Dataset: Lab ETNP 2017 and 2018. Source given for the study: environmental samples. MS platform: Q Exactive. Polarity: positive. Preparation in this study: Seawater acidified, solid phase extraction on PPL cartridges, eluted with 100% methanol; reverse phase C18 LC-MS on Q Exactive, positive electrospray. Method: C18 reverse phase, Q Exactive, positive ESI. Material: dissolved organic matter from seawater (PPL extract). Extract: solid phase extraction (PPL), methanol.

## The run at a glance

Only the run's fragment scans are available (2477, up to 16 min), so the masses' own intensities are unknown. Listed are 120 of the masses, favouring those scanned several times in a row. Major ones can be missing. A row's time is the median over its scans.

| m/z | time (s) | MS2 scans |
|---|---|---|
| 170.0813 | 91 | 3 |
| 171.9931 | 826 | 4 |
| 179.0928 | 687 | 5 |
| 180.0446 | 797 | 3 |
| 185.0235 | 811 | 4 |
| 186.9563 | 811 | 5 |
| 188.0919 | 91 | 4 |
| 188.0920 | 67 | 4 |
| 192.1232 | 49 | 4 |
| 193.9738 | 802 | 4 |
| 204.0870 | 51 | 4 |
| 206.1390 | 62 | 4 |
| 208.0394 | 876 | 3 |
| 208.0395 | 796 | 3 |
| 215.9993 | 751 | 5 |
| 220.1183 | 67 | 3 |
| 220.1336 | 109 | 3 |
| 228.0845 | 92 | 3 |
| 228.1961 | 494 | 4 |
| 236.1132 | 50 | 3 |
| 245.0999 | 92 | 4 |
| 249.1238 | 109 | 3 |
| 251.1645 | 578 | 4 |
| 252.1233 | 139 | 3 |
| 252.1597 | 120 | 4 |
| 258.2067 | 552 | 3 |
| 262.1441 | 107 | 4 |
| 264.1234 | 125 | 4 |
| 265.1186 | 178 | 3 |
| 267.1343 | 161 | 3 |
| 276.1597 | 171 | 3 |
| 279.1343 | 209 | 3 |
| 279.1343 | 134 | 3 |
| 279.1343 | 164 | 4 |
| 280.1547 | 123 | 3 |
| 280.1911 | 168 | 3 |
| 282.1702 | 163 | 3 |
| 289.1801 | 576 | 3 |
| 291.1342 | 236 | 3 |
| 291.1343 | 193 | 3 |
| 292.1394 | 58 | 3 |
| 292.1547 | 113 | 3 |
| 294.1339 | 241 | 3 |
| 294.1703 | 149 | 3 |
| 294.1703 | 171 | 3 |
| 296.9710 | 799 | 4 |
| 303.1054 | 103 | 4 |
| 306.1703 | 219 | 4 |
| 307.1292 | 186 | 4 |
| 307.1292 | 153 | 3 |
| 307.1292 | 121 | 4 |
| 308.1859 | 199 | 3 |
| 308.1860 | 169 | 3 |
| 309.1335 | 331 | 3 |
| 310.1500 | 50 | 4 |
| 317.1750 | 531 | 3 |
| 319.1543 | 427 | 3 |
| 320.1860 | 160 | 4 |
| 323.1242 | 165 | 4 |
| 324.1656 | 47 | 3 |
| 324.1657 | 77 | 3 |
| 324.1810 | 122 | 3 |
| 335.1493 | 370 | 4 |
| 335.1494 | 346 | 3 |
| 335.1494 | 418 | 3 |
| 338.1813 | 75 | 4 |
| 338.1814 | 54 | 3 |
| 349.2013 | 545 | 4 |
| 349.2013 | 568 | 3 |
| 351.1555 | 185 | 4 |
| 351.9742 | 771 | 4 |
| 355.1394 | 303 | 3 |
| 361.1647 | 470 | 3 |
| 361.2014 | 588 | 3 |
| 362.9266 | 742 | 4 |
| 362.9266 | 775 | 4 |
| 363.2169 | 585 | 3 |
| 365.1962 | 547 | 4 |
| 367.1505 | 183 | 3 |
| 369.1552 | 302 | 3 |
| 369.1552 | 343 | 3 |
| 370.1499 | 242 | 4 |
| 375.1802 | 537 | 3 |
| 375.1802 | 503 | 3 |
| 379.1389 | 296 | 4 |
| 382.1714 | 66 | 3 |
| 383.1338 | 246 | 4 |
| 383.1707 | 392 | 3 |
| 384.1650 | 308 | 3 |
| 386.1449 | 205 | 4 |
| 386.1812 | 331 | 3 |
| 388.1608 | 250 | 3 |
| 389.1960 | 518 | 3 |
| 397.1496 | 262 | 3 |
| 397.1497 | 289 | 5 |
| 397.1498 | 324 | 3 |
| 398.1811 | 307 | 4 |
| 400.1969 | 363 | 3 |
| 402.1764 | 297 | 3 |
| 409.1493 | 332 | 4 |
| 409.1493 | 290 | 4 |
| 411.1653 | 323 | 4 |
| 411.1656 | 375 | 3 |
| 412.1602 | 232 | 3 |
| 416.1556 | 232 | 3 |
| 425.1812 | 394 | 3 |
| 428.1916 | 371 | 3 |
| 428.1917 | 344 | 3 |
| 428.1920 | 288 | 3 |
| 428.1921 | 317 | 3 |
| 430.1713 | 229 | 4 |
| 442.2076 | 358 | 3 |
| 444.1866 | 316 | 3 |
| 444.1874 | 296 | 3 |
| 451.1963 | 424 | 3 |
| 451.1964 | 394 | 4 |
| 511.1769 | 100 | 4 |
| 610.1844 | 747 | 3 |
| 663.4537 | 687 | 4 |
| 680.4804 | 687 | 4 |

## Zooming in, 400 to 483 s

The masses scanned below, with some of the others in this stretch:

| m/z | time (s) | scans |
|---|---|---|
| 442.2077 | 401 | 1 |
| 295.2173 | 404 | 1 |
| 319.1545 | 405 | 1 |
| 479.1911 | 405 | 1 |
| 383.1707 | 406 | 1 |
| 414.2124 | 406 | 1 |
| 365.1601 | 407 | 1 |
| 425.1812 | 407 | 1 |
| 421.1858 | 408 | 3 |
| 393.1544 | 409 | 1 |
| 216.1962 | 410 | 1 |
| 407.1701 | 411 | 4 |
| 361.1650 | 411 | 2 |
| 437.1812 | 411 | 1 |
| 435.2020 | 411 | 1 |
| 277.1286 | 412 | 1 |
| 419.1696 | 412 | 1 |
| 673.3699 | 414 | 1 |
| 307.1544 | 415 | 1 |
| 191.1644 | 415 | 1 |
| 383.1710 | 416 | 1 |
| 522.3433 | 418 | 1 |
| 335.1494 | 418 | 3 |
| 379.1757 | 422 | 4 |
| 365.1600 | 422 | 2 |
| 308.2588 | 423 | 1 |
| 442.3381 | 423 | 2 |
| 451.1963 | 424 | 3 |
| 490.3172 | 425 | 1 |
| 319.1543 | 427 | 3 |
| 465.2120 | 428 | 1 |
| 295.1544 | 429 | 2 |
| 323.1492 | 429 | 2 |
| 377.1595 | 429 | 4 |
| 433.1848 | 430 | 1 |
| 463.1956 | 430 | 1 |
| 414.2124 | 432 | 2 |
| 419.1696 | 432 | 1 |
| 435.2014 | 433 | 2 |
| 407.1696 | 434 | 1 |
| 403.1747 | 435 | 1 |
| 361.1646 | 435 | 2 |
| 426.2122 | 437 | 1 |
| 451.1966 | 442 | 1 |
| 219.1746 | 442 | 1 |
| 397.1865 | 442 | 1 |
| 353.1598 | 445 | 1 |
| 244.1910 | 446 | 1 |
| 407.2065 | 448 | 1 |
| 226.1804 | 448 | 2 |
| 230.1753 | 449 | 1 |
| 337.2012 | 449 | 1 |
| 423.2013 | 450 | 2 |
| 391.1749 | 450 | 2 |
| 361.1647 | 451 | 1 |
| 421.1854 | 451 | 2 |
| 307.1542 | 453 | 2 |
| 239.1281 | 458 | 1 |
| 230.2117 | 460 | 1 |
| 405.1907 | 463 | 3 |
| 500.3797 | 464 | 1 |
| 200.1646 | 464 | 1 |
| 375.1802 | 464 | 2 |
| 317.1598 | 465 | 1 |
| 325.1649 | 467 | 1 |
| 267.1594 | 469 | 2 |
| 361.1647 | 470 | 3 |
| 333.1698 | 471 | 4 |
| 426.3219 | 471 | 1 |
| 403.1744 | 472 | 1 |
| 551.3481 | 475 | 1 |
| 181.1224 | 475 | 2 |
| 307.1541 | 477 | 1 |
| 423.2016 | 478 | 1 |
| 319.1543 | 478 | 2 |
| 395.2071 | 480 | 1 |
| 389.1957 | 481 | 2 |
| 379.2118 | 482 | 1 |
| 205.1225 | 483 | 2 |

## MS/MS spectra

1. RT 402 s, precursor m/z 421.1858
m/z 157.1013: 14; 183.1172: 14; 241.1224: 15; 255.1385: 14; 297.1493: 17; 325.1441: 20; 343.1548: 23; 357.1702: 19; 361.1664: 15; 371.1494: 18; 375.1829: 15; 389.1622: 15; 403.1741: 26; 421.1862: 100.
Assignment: C22H29O8+; most likely C22H28O8 as [M+H]+. No structure assigned. Estimated probability 0.87.
Peaks: 157.1013 C12H13+; 183.1172 C14H15+; 241.1224 C16H17O2+; 255.1385 C17H19O2+; 297.1493 C19H21O3+; 325.1441 C20H21O4+; 343.1548 C20H23O5+ (loss of C2H6O3); 357.1702 C21H25O5+ (loss of CH2O2 + H2O); 371.1494 C21H23O6+; 421.1862 C22H29O8+ (precursor)

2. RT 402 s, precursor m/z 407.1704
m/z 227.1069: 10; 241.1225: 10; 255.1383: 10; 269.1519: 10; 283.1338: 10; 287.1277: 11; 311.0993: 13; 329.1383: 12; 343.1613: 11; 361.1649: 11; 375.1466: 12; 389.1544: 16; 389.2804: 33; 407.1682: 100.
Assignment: Neutral losses: CH2O2 to 361.1649, C6H12O6 to 227.1069. No formula scored well. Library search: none.

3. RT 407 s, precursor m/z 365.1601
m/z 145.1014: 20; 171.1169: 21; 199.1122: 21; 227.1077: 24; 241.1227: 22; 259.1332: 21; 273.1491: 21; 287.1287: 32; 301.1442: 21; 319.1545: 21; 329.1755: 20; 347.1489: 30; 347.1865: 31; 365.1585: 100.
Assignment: C19H25O7+; most likely C19H24O7 as [M+H]+. No structure assigned. Estimated probability 0.89.
Peaks: 145.1014 C11H13+; 171.1169 C13H15+; 199.1122 C14H15O+; 227.1077 C15H15O2+; 241.1227 C16H17O2+; 259.1332 C16H19O3+; 273.1491 C17H21O3+ (loss of C2H4O4); 287.1287 C17H19O4+ (loss of C2H6O3); 301.1442 C18H21O4+ (loss of CH2O2 + H2O); 319.1545 C18H23O5+ (loss of CH2O2); 347.1489 C19H23O6+ (loss of H2O); 365.1585 C19H25O7+ (precursor)

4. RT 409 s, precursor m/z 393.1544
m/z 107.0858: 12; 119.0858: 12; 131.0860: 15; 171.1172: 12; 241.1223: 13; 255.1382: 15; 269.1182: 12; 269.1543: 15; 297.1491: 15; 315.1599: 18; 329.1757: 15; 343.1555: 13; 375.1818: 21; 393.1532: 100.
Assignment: Tentative composition C20H25O8+. Estimated probability 0.90.
Peaks: 107.0858 C8H11+; 119.0858 C9H11+; 131.0860 C10H11+; 171.1172 C13H15+; 241.1223 C16H17O2+; 255.1382 C17H19O2+; 269.1182 C17H17O3+; 269.1543 C18H21O2+; 297.1491 C19H21O3+ (loss of CH4O5); 315.1599 C19H23O4+ (loss of CH2O4); 393.1532 C20H25O8+ (precursor)

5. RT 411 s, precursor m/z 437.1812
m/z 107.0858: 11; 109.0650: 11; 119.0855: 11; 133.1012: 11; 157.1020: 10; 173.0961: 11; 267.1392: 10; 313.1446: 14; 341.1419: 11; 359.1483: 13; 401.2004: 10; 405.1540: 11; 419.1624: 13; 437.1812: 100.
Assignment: Tentative composition C22H29O9+. Estimated probability 0.79.
Peaks: 107.0858 C8H11+; 109.0650 C7H9O+; 119.0855 C9H11+; 133.1012 C10H13+; 157.1020 C12H13+; 173.0961 C12H13O+; 267.1392 C18H19O2+; 313.1446 C19H21O4+; 405.1540 C21H25O8+ (loss of CH4O); 437.1812 C22H29O9+ (precursor)

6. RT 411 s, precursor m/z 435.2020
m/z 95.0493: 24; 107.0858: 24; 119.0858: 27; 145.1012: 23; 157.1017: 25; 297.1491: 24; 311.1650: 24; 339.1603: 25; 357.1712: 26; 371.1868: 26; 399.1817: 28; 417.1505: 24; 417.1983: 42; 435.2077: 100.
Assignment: Tentative composition C23H31O8+. Estimated probability 0.57.
Peaks: 95.0493 C6H7O+; 107.0858 C8H11+; 119.0858 C9H11+; 145.1012 C11H13+; 157.1017 C12H13+; 297.1491 C19H21O3+; 311.1650 C20H23O3+; 339.1603 C21H23O4+; 357.1712 C21H25O5+ (loss of C2H6O3); 371.1868 C22H27O5+ (loss of CH2O2 + H2O); 399.1817 C23H27O6+ (loss of 2 H2O)

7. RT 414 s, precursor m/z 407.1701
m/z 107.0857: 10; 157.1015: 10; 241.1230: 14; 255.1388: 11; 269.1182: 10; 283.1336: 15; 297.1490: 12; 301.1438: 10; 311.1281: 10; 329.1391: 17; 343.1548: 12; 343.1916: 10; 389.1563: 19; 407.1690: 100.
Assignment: C21H27O8+; most likely C21H26O8 as [M+H]+. No structure assigned. Estimated probability 0.86.
Peaks: 107.0857 C8H11+; 157.1015 C12H13+; 241.1230 C16H17O2+; 255.1388 C17H19O2+; 269.1182 C17H17O3+; 283.1336 C18H19O3+; 297.1490 C19H21O3+; 301.1438 C18H21O4+; 311.1281 C19H19O4+; 329.1391 C19H21O5+ (loss of C2H6O3); 343.1548 C20H23O5+ (loss of CH2O2 + H2O); 407.1690 C21H27O8+ (precursor)

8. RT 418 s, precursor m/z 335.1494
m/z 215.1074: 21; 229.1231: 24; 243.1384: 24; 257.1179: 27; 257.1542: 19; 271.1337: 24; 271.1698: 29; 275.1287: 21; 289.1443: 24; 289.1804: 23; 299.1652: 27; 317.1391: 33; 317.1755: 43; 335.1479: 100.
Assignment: Composition C18H23O6+; not identified further. Estimated probability 0.99.
Peaks: 215.1074 C14H15O2+; 229.1231 C15H17O2+; 243.1384 C16H19O2+ (loss of C2H4O4); 257.1179 C16H17O3+ (loss of C2H6O3); 257.1542 C17H21O2+ (loss of CH2O4); 271.1337 C17H19O3+ (loss of CH2O2 + H2O); 275.1287 C16H19O4+ (loss of C2H4O2); 289.1443 C17H21O4+ (loss of CH2O2); 317.1391 C18H21O5+ (loss of H2O); 335.1479 C18H23O6+ (precursor)

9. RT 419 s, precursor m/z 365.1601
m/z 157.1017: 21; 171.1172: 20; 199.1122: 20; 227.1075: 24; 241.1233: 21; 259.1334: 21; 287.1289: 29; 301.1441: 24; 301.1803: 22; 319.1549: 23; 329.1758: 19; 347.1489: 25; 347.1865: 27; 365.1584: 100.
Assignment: C19H25O7+; most likely C19H24O7 as [M+H]+. No structure assigned. Estimated probability 0.88.
Peaks: 157.1017 C12H13+; 171.1172 C13H15+; 199.1122 C14H15O+; 227.1075 C15H15O2+; 241.1233 C16H17O2+; 259.1334 C16H19O3+; 287.1289 C17H19O4+ (loss of C2H6O3); 301.1441 C18H21O4+ (loss of CH2O2 + H2O); 319.1549 C18H23O5+ (loss of CH2O2); 347.1489 C19H23O6+ (loss of H2O); 365.1584 C19H25O7+ (precursor)

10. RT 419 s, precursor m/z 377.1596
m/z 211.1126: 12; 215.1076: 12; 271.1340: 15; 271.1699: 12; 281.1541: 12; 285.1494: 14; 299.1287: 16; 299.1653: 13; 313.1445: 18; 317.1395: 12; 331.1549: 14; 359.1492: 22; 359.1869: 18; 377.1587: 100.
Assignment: C20H25O7+; most likely C20H24O7 as [M+H]+. No structure assigned. Estimated probability 0.88.
Peaks: 211.1126 C15H15O+; 215.1076 C14H15O2+; 271.1340 C17H19O3+; 271.1699 C18H23O2+; 281.1541 C19H21O2+ (loss of CH4O5); 285.1494 C18H21O3+ (loss of C2H4O4); 299.1287 C18H19O4+ (loss of C2H6O3); 299.1653 C19H23O3+ (loss of CH2O4); 313.1445 C19H21O4+ (loss of CH2O2 + H2O); 317.1395 C18H21O5+ (loss of C2H4O2); 331.1549 C19H23O5+ (loss of CH2O2); 359.1492 C20H23O6+ (loss of H2O); 377.1587 C20H25O7+ (precursor)

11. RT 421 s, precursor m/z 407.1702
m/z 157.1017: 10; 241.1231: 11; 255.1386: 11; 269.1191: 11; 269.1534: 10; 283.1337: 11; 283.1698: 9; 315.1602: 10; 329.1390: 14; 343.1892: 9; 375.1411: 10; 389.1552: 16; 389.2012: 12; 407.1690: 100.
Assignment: C21H27O8+; most likely C21H26O8 as [M+H]+. No structure assigned. Estimated probability 0.84.
Peaks: 157.1017 C12H13+; 241.1231 C16H17O2+; 255.1386 C17H19O2+; 269.1534 C18H21O2+; 283.1337 C18H19O3+; 283.1698 C19H23O2+; 315.1602 C19H23O4+ (loss of C2H4O4); 329.1390 C19H21O5+ (loss of C2H6O3); 407.1690 C21H27O8+ (precursor)

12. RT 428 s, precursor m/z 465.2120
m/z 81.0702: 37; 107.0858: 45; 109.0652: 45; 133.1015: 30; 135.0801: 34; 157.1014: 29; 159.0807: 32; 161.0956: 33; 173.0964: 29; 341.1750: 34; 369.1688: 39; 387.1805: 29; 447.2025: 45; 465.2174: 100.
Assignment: Composition C24H33O9+; not identified further. This ion alone may not settle the call. Estimated probability 0.96.
Peaks: 81.0702 C6H9+; 107.0858 C8H11+; 109.0652 C7H9O+; 133.1015 C10H13+; 135.0801 C9H11O+; 157.1014 C12H13+; 159.0807 C11H11O+; 161.0956 C11H13O+; 173.0964 C12H13O+; 341.1750 C21H25O4+; 387.1805 C22H27O6+ (loss of C2H6O3); 447.2025 C24H31O8+ (loss of H2O); 465.2174 C24H33O9+ (precursor)

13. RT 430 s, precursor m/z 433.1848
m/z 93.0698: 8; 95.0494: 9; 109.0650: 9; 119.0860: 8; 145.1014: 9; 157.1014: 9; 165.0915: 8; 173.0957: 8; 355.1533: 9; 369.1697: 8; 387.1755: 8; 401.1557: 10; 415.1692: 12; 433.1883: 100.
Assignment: C23H29O8+; most likely C23H28O8 as [M+H]+. No structure assigned. This scan alone may not settle the call. Estimated probability 0.76.
Peaks: 93.0698 C7H9+; 95.0494 C6H7O+; 109.0650 C7H9O+; 119.0860 C9H11+; 145.1014 C11H13+; 157.1014 C12H13+; 165.0915 C10H13O2+; 173.0957 C12H13O+; 369.1697 C22H25O5+ (loss of CH2O2 + H2O); 433.1883 C23H29O8+ (precursor)

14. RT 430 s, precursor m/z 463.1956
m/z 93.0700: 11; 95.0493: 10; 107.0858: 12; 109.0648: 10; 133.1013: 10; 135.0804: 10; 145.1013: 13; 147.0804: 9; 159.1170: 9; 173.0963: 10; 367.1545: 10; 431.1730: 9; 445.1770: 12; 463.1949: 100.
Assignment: Tentative composition C24H31O9+. This scan alone may not settle the call. Estimated probability 0.90.
Peaks: 93.0700 C7H9+; 95.0493 C6H7O+; 107.0858 C8H11+; 109.0648 C7H9O+; 133.1013 C10H13+; 135.0804 C9H11O+; 145.1013 C11H13+; 147.0804 C10H11O+; 159.1170 C12H15+; 173.0963 C12H13O+; 367.1545 C22H23O5+; 463.1949 C24H31O9+ (precursor)

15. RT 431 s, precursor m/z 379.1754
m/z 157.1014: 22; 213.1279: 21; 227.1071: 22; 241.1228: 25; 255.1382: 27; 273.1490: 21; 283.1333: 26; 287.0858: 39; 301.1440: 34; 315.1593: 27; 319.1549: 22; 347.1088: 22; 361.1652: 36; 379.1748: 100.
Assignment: C20H27O7+; most likely C20H26O7 as [M+H]+. No structure assigned. Estimated probability 0.90.
Peaks: 157.1014 C12H13+; 213.1279 C15H17O+; 227.1071 C15H15O2+; 241.1228 C16H17O2+; 255.1382 C17H19O2+; 273.1490 C17H21O3+; 283.1333 C18H19O3+; 301.1440 C18H21O4+ (loss of C2H6O3); 315.1593 C19H23O4+ (loss of CH2O2 + H2O); 319.1549 C18H23O5+ (loss of C2H4O2); 361.1652 C20H25O6+ (loss of H2O); 379.1748 C20H27O7+ (precursor)

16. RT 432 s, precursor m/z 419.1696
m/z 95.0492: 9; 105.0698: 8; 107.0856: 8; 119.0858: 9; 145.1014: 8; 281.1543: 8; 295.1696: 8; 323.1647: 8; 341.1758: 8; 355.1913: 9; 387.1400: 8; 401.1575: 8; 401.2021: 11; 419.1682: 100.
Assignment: Composition C22H27O8+; not identified further. This scan alone may not settle the call. Estimated probability 0.91.
Peaks: 95.0492 C6H7O+; 105.0698 C8H9+; 107.0856 C8H11+; 119.0858 C9H11+; 145.1014 C11H13+; 281.1543 C19H21O2+; 295.1696 C20H23O2+; 323.1647 C21H23O3+ (loss of CH4O5); 341.1758 C21H25O4+ (loss of CH2O4); 419.1682 C22H27O8+ (precursor)

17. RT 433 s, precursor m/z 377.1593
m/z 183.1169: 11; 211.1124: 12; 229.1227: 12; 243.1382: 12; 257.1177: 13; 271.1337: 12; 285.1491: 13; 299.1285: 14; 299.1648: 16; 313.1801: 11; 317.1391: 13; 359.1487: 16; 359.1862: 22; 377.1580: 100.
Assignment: Composition C20H25O7+; not identified further. Estimated probability 1.00.
Peaks: 183.1169 C14H15+; 211.1124 C15H15O+; 229.1227 C15H17O2+; 243.1382 C16H19O2+; 257.1177 C16H17O3+; 271.1337 C17H19O3+; 285.1491 C18H21O3+ (loss of C2H4O4); 299.1285 C18H19O4+ (loss of C2H6O3); 299.1648 C19H23O3+ (loss of CH2O4); 317.1391 C18H21O5+ (loss of C2H4O2); 359.1487 C20H23O6+ (loss of H2O); 377.1580 C20H25O7+ (precursor)

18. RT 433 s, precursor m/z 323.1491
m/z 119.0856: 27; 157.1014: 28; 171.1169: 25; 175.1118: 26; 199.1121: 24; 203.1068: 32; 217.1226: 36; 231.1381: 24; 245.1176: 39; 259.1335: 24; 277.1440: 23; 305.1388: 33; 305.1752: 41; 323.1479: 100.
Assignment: C17H23O6+; most likely C17H22O6 as [M+H]+. No structure assigned. Estimated probability 0.91.
Peaks: 119.0856 C9H11+; 157.1014 C12H13+; 171.1169 C13H15+; 175.1118 C12H15O+; 199.1121 C14H15O+; 203.1068 C13H15O2+; 217.1226 C14H17O2+; 231.1381 C15H19O2+ (loss of C2H4O4); 245.1176 C15H17O3+ (loss of C2H6O3); 259.1335 C16H19O3+ (loss of CH2O2 + H2O); 277.1440 C16H21O4+ (loss of CH2O2); 305.1388 C17H21O5+ (loss of H2O); 323.1479 C17H23O6+ (precursor)

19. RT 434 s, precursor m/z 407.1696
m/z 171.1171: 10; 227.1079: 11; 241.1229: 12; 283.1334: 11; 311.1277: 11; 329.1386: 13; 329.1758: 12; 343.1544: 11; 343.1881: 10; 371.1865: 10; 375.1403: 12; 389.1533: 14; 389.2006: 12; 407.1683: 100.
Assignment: C21H27O8+; most likely C21H26O8 as [M+H]+. No structure assigned. Estimated probability 0.85.
Peaks: 171.1171 C13H15+; 227.1079 C15H15O2+; 241.1229 C16H17O2+; 283.1334 C18H19O3+; 311.1277 C19H19O4+; 329.1386 C19H21O5+ (loss of C2H6O3); 329.1758 C20H25O4+ (loss of CH2O4); 343.1544 C20H23O5+ (loss of CH2O2 + H2O); 407.1683 C21H27O8+ (precursor)

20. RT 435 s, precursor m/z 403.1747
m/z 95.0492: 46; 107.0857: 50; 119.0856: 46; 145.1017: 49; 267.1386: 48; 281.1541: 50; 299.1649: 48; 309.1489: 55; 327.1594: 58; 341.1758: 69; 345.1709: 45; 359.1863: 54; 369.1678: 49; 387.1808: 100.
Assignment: Likely metal adduct ion. Estimated probability 0.51.

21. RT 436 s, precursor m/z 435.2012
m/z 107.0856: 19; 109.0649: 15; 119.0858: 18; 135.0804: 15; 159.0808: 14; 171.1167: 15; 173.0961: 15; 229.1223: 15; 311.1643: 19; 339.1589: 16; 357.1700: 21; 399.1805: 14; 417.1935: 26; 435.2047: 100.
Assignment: C23H31O8+; most likely C23H30O8 as [M+H]+. No structure assigned. Estimated probability 0.82.
Peaks: 107.0856 C8H11+; 109.0649 C7H9O+; 119.0858 C9H11+; 135.0804 C9H11O+; 159.0808 C11H11O+; 171.1167 C13H15+; 173.0961 C12H13O+; 229.1223 C15H17O2+; 311.1643 C20H23O3+; 339.1589 C21H23O4+; 357.1700 C21H25O5+ (loss of C2H6O3); 399.1805 C23H27O6+ (loss of 2 H2O); 435.2047 C23H31O8+ (precursor)

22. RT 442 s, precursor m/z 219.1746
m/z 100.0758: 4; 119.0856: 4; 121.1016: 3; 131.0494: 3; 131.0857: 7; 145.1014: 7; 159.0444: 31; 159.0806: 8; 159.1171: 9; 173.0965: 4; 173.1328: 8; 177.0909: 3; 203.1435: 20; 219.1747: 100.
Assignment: Composition C15H23O+; not identified further. Estimated probability 0.97.
Peaks: 119.0856 C9H11+; 121.1016 C9H13+ (loss of C6H10O); 131.0857 C10H11+ (loss of C5H12O); 145.1014 C11H13+ (loss of C4H10O); 159.1171 C12H15+ (loss of C3H8O); 173.1328 C13H17+ (loss of C2H6O); 203.1435 C14H19O+ (loss of CH4); 219.1747 C15H23O+ (precursor)

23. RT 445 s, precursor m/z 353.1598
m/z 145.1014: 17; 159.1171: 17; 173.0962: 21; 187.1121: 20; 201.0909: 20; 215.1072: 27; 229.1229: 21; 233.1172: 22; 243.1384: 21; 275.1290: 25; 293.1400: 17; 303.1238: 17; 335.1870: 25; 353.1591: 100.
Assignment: C18H25O7+; most likely C18H24O7 as [M+H]+. No structure assigned. Estimated probability 0.86.
Peaks: 145.1014 C11H13+; 159.1171 C12H15+; 173.0962 C12H13O+; 187.1121 C13H15O+; 201.0909 C13H13O2+; 215.1072 C14H15O2+; 229.1229 C15H17O2+; 233.1172 C14H17O3+; 243.1384 C16H19O2+; 275.1290 C16H19O4+ (loss of C2H6O3); 303.1238 C17H19O5+; 353.1591 C18H25O7+ (precursor)

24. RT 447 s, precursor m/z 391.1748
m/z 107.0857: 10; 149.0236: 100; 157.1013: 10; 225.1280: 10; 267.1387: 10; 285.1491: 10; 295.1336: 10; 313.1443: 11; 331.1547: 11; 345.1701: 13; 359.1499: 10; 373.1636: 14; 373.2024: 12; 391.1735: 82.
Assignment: C21H27O7+; most likely C21H26O7 as [M+H]+. No structure assigned. Estimated probability 0.78.
Peaks: 107.0857 C8H11+; 149.0236 C8H5O3+; 157.1013 C12H13+; 225.1280 C16H17O+; 267.1387 C18H19O2+; 285.1491 C18H21O3+; 295.1336 C19H19O3+; 313.1443 C19H21O4+ (loss of C2H6O3); 331.1547 C19H23O5+ (loss of C2H4O2); 345.1701 C20H25O5+ (loss of CH2O2); 359.1499 C20H23O6+ (loss of CH4O); 391.1735 C21H27O7+ (precursor)

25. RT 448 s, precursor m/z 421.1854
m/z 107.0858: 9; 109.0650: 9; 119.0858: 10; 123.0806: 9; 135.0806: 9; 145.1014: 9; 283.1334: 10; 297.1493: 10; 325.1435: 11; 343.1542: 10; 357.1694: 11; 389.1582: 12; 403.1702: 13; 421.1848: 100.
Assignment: C22H29O8+; most likely C22H28O8 as [M+H]+. No structure assigned. This scan alone may not settle the call. Estimated probability 0.77.
Peaks: 107.0858 C8H11+; 109.0650 C7H9O+; 119.0858 C9H11+; 123.0806 C8H11O+; 135.0806 C9H11O+; 145.1014 C11H13+; 283.1334 C18H19O3+; 297.1493 C19H21O3+; 325.1435 C20H21O4+; 343.1542 C20H23O5+ (loss of C2H6O3); 357.1694 C21H25O5+ (loss of CH2O2 + H2O); 421.1848 C22H29O8+ (precursor)

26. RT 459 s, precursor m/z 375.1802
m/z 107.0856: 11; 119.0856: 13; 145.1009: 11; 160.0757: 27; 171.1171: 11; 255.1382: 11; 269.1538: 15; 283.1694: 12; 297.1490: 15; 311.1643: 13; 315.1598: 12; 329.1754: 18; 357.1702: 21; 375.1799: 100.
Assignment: Composition C21H27O6+; not identified further. Estimated probability 1.00.
Peaks: 107.0856 C8H11+; 119.0856 C9H11+; 145.1009 C11H13+; 171.1171 C13H15+; 255.1382 C17H19O2+; 269.1538 C18H21O2+; 283.1694 C19H23O2+ (loss of C2H4O4); 297.1490 C19H21O3+ (loss of C2H6O3); 311.1643 C20H23O3+ (loss of CH2O2 + H2O); 315.1598 C19H23O4+ (loss of C2H4O2); 329.1754 C20H25O4+ (loss of CH2O2); 357.1702 C21H25O5+ (loss of H2O); 375.1799 C21H27O6+ (precursor)

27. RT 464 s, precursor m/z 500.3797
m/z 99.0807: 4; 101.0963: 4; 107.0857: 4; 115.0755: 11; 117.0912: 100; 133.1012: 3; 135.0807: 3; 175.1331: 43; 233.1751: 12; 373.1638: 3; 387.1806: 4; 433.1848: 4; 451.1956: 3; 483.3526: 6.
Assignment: [M+NH4]+ of C24H50O9, probably PPG (8), CC(O)COC(C)COC(C)COC(C)COC(C)COC(C)COC(C)COC(C)CO. Estimated probability 0.74.
Possible structures for C24H50O9 [M+NH4]+ (probability): PPG (8), CC(O)COC(C)COC(C)COC(C)COC(C)COC(C)COC(C)COC(C)CO (74%); OCCCOCCCOCCCOCCCOCCCOCCCOCCCOCCCO (5%); CC(O)COC(C)COC(C)COC(C)COCC(C)OCC(C)OCC(C)OCC(C)O (4%); none of these (17%)
Peaks: 99.0807 C6H11O+; 101.0963 C6H13O+; 107.0857 C8H11+; 115.0755 C6H11O2+; 117.0912 C6H13O2+; 175.1331 C9H19O3+; 233.1751 C12H25O4+; 483.3526 C24H51O9+ (loss of NH3)

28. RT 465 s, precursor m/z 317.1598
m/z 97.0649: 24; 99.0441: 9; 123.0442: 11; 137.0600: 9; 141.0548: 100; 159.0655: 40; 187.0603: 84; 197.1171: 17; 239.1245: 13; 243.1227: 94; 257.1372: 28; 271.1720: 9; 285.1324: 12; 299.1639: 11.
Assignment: C15H25O7+; most likely C15H24O7 as [M+H]+. No structure assigned. Estimated probability 0.89.
Peaks: 97.0649 C6H9O+; 99.0441 C5H7O2+; 123.0442 C7H7O2+; 137.0600 C8H9O2+; 141.0548 C7H9O3+; 159.0655 C7H11O4+; 187.0603 C8H11O5+; 197.1171 C11H17O3+; 243.1227 C12H19O5+ (loss of C3H6O2)

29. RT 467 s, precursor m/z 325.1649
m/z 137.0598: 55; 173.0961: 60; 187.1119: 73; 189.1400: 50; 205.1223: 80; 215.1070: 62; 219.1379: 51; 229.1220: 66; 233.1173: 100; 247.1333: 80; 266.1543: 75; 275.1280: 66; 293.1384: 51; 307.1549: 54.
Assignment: C17H25O6+; most likely C17H24O6 as [M+H]+. No structure assigned. Estimated probability 0.87.
Peaks: 137.0598 C8H9O2+; 173.0961 C12H13O+; 187.1119 C13H15O+; 205.1223 C13H17O2+; 215.1070 C14H15O2+; 219.1379 C14H19O2+; 229.1220 C15H17O2+; 233.1173 C14H17O3+ (loss of C3H8O3); 247.1333 C15H19O3+ (loss of C2H6O3); 275.1280 C16H19O4+; 293.1384 C16H21O5+ (loss of CH4O); 307.1549 C17H23O5+ (loss of H2O)

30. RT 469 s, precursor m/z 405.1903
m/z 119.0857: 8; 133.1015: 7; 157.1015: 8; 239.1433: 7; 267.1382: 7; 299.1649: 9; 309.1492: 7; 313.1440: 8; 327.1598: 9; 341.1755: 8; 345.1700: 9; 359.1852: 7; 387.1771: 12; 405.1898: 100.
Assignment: Tentative composition C22H29O7+. Estimated probability 0.54.
Peaks: 119.0857 C9H11+; 133.1015 C10H13+; 157.1015 C12H13+; 239.1433 C17H19O+; 267.1382 C18H19O2+; 299.1649 C19H23O3+; 309.1492 C20H21O3+; 313.1440 C19H21O4+ (loss of C3H8O3); 327.1598 C20H23O4+ (loss of C2H6O3); 341.1755 C21H25O4+ (loss of CH2O2 + H2O); 345.1700 C20H25O5+ (loss of C2H4O2); 359.1852 C21H27O5+ (loss of CH2O2); 405.1898 C22H29O7+ (precursor)

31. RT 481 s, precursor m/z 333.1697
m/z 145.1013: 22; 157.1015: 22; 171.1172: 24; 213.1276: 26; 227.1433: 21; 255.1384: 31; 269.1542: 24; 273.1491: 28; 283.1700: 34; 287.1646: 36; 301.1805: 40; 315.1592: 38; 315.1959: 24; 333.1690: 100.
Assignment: Composition C19H25O5+; not identified further. Estimated probability 1.00.
Peaks: 145.1013 C11H13+; 157.1015 C12H13+; 171.1172 C13H15+; 213.1276 C15H17O+; 227.1433 C16H19O+; 255.1384 C17H19O2+ (loss of C2H6O3); 269.1542 C18H21O2+ (loss of CH2O2 + H2O); 273.1491 C17H21O3+ (loss of C2H4O2); 287.1646 C18H23O3+ (loss of CH2O2); 315.1592 C19H23O4+ (loss of H2O); 333.1690 C19H25O5+ (precursor)

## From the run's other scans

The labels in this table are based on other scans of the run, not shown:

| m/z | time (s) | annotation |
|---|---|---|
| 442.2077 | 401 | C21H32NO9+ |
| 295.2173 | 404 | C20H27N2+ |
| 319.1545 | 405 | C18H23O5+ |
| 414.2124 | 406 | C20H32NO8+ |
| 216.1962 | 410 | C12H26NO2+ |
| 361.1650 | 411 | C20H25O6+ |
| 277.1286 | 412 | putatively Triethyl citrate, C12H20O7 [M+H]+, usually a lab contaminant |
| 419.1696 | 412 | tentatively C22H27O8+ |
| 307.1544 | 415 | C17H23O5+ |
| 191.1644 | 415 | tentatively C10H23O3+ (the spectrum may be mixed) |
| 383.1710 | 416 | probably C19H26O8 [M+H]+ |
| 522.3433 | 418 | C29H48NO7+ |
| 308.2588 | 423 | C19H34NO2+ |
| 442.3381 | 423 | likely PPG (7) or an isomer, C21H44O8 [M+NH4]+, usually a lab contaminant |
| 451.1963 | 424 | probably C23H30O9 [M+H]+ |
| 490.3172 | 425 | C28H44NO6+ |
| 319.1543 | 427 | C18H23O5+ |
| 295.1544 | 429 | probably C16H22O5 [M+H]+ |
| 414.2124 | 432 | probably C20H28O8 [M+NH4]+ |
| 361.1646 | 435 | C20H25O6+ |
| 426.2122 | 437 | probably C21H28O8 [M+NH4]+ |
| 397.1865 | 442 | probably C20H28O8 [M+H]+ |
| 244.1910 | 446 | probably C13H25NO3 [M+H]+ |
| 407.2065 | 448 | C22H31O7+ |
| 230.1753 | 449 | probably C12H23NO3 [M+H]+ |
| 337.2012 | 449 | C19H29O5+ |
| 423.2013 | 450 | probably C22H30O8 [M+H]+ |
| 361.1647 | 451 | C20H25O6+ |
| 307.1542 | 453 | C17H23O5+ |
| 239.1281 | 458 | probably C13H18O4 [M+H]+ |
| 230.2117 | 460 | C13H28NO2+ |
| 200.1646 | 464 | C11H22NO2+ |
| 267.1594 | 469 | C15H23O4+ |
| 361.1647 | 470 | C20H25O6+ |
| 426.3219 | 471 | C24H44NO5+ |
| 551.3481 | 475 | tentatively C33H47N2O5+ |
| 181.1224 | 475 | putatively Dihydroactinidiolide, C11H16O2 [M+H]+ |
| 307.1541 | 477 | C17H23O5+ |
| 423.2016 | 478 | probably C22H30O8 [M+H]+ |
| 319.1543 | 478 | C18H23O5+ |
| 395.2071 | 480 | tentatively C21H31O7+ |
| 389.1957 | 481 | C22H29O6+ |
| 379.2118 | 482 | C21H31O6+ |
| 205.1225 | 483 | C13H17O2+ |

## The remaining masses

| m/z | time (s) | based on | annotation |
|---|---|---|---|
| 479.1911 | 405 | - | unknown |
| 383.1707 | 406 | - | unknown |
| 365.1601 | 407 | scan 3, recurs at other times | probably C19H24O7 [M+H]+ (perhaps background, or a peak's tail) |
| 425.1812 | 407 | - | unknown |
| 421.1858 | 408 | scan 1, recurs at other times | probably C22H28O8 [M+H]+ (perhaps background, or a peak's tail) |
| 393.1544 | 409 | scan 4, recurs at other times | tentatively C20H25O8+ (perhaps background, or a peak's tail) |
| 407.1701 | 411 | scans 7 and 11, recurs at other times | probably C21H26O8 [M+H]+ (perhaps background, or a peak's tail) |
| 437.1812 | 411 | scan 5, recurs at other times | tentatively C22H29O9+ (perhaps background, or a peak's tail) |
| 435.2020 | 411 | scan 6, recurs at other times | tentatively C23H31O8+ (perhaps background, or a peak's tail) |
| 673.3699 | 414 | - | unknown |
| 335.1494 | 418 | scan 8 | C18H23O6+ |
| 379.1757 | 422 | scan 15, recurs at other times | probably C20H26O7 [M+H]+ (perhaps background, or a peak's tail) |
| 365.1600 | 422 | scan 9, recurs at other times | probably C19H24O7 [M+H]+ (perhaps background, or a peak's tail) |
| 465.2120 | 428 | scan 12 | probably C24H33O9+ |
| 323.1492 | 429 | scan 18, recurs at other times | probably C17H22O6 [M+H]+ (perhaps background, or a peak's tail) |
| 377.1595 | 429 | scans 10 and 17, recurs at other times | probably C20H24O7 [M+H]+ (perhaps background, or a peak's tail) |
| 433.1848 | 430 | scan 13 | probably C23H28O8 [M+H]+ |
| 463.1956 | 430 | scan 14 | tentatively C24H31O9+ |
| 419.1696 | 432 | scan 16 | probably C22H27O8+ |
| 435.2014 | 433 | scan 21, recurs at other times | probably C23H30O8 [M+H]+ (perhaps background, or a peak's tail) |
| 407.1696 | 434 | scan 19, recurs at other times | probably C21H26O8 [M+H]+ (perhaps background, or a peak's tail) |
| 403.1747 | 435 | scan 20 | probably a metal adduct ion |
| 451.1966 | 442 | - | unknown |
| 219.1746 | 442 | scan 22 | C15H23O+ |
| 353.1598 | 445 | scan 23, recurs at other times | probably C18H24O7 [M+H]+ (perhaps background, or a peak's tail) |
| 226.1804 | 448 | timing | probably [M+H-H2O]+ of the molecule that gives 244.1910 (C13H25NO3) |
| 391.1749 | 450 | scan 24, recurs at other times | probably C21H26O7 [M+H]+ (perhaps background, or a peak's tail) |
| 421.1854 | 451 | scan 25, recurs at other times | probably C22H28O8 [M+H]+ (perhaps background, or a peak's tail) |
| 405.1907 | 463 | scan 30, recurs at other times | tentatively C22H29O7+ (perhaps background, or a peak's tail) |
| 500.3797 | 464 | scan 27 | likely PPG (8), C24H50O9 [M+NH4]+, usually a lab contaminant |
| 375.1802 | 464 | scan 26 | C21H27O6+ |
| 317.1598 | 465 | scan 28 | probably C15H24O7 [M+H]+ |
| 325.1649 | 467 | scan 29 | probably C17H24O6 [M+H]+ |
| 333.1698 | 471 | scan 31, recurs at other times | C19H25O5+ (perhaps background, or a peak's tail) |
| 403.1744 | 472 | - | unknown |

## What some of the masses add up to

- At 446 s, 2 masses probably come from one molecule, C13H25NO3: 244.1910 [M+H]+ and 226.1804 [M+H-H2O]+.